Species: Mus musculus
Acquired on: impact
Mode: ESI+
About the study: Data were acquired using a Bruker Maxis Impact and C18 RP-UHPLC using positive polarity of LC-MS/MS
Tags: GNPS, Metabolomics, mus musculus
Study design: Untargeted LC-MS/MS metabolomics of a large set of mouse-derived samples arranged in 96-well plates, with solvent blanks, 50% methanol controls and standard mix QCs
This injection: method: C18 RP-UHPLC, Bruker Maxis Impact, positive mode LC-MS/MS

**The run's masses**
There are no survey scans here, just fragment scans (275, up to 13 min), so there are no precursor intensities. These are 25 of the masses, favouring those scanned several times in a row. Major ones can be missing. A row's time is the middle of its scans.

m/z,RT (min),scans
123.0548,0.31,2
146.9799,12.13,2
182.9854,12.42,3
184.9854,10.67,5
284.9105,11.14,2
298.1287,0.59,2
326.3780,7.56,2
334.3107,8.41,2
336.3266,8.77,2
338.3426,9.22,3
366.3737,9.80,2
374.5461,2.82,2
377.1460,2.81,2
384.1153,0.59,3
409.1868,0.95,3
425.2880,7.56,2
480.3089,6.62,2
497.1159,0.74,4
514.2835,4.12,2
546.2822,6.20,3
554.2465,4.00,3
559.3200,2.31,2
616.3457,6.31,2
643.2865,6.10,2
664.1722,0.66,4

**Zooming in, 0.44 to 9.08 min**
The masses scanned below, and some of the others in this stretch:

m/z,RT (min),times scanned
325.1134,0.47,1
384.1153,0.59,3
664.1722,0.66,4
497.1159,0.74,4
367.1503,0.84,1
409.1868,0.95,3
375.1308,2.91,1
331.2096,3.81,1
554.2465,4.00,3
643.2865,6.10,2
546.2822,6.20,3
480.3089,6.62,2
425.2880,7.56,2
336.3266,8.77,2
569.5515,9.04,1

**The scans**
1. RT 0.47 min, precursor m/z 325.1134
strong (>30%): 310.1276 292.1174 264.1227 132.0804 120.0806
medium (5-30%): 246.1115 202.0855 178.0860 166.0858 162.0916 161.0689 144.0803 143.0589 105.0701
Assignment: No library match. Formula: undetermined. Low-mass fragments fit 120.0806 C8H10N+, 105.0701 C8H9+. Often a marker: 120.0806 (phenylalanine immonium); isomers are possible.

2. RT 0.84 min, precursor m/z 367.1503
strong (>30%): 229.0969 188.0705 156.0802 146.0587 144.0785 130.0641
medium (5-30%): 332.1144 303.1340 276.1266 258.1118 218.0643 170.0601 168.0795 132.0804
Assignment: Likely 1-beta-D-Glucopyranosyl-L-tryptophan, NC(Cc1cn(C2OC(CO)C(O)C(O)C2O)c2ccccc12)C(=O)O (C17H22N2O7, [M+H]+). Likely class: Nucleoside and nucleotide analogues.
Possible structures for C17H22N2O7 [M+H]+ (probability):
  1-beta-D-Glucopyranosyl-L-tryptophan, NC(Cc1cn(C2OC(CO)C(O)C(O)C2O)c2ccccc12)C(=O)O (0.70)
  Tryptophan 2-C-mannoside, NC(Cc1c(C2OC(CO)C(O)C(O)C2O)[nH]c2ccccc12)C(=O)O (0.09)
  none of these (0.21)
Fragment ions:
  303.1340 C16H19N2O4+ (loss of CH2O2 + H2O)
  258.1118 C15H16NO3+ (loss of C2H7NO4)
  229.0969 C13H13N2O2+ (loss of C4H10O5)
  188.0705 C11H10NO2+ (loss of C6H13NO5)
  170.0601 C11H8NO+ (loss of C6H15NO6)
  168.0795 C12H10N+ (loss of C5H13NO7)
  156.0802 C11H10N+
  146.0587 C9H8NO+
  132.0804 C9H10N+
  130.0641 C9H8N+ indolylmethyl (quinolinium)

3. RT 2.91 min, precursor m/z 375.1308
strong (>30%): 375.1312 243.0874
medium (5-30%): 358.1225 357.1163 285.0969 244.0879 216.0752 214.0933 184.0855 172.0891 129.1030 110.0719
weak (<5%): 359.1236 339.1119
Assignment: Ion C17H19N4O6+, likely [M+H]+ of C17H18N4O6; structure open. This scan alone may not settle the call.
Possible structures for C17H18N4O6 [M+H]+ (probability):
  Vitamin B2 aldehyde, Cc1cc2nc3c(=O)[nH]c(=O)nc-3n(CC(O)C(O)C(O)C=O)c2cc1C (0.16)
  1-(a-ribofuranosyl)-lumichrome, Cc1cc2nc3c(=O)[nH]c(=O)n(C4OC(CO)C(O)C4O)c3nc2cc1C (0.05)
  Cc1cc2nc3c(=O)[nH]c(=O)nc-3n(CC3OC(O)C(O)C3O)c2cc1C (0.03)
  none of these (0.76)
Fragment ions:
  375.1312 precursor
  285.0969 C14H13N4O3+ (loss of C3H6O3)
  243.0874 C12H11N4O2+ (loss of C5H8O4)
  214.0933 C9H14N2O4+•
  184.0855 C11H10N3+ (loss of C6H9NO6)
  110.0719 C5H8N3+

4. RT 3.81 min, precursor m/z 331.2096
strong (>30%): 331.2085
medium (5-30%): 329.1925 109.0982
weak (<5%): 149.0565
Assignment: Best ion formula, uncertain: C15H32NaO6+.

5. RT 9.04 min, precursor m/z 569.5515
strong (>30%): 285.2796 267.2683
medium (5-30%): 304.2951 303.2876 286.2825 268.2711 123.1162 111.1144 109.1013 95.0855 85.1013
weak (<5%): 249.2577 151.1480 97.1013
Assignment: Composition C36H73O4+; not identified further.

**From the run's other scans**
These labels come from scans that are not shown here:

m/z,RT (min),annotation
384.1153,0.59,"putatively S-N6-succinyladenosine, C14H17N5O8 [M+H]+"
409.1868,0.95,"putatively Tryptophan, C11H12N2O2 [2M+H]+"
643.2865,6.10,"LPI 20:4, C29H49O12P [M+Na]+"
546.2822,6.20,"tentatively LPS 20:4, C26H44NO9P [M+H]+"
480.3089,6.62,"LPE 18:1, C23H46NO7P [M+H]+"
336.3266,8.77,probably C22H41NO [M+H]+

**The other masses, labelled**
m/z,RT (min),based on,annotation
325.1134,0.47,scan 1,unknown
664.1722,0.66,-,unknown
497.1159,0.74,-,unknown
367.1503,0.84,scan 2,"likely 1-beta-D-Glucopyranosyl-L-tryptophan, C17H22N2O7 [M+H]+"
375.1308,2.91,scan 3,probably C17H18N4O6 [M+H]+
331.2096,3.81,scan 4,tentatively C15H32NaO6+
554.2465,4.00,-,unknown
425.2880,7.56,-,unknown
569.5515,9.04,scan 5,probably C36H73O4+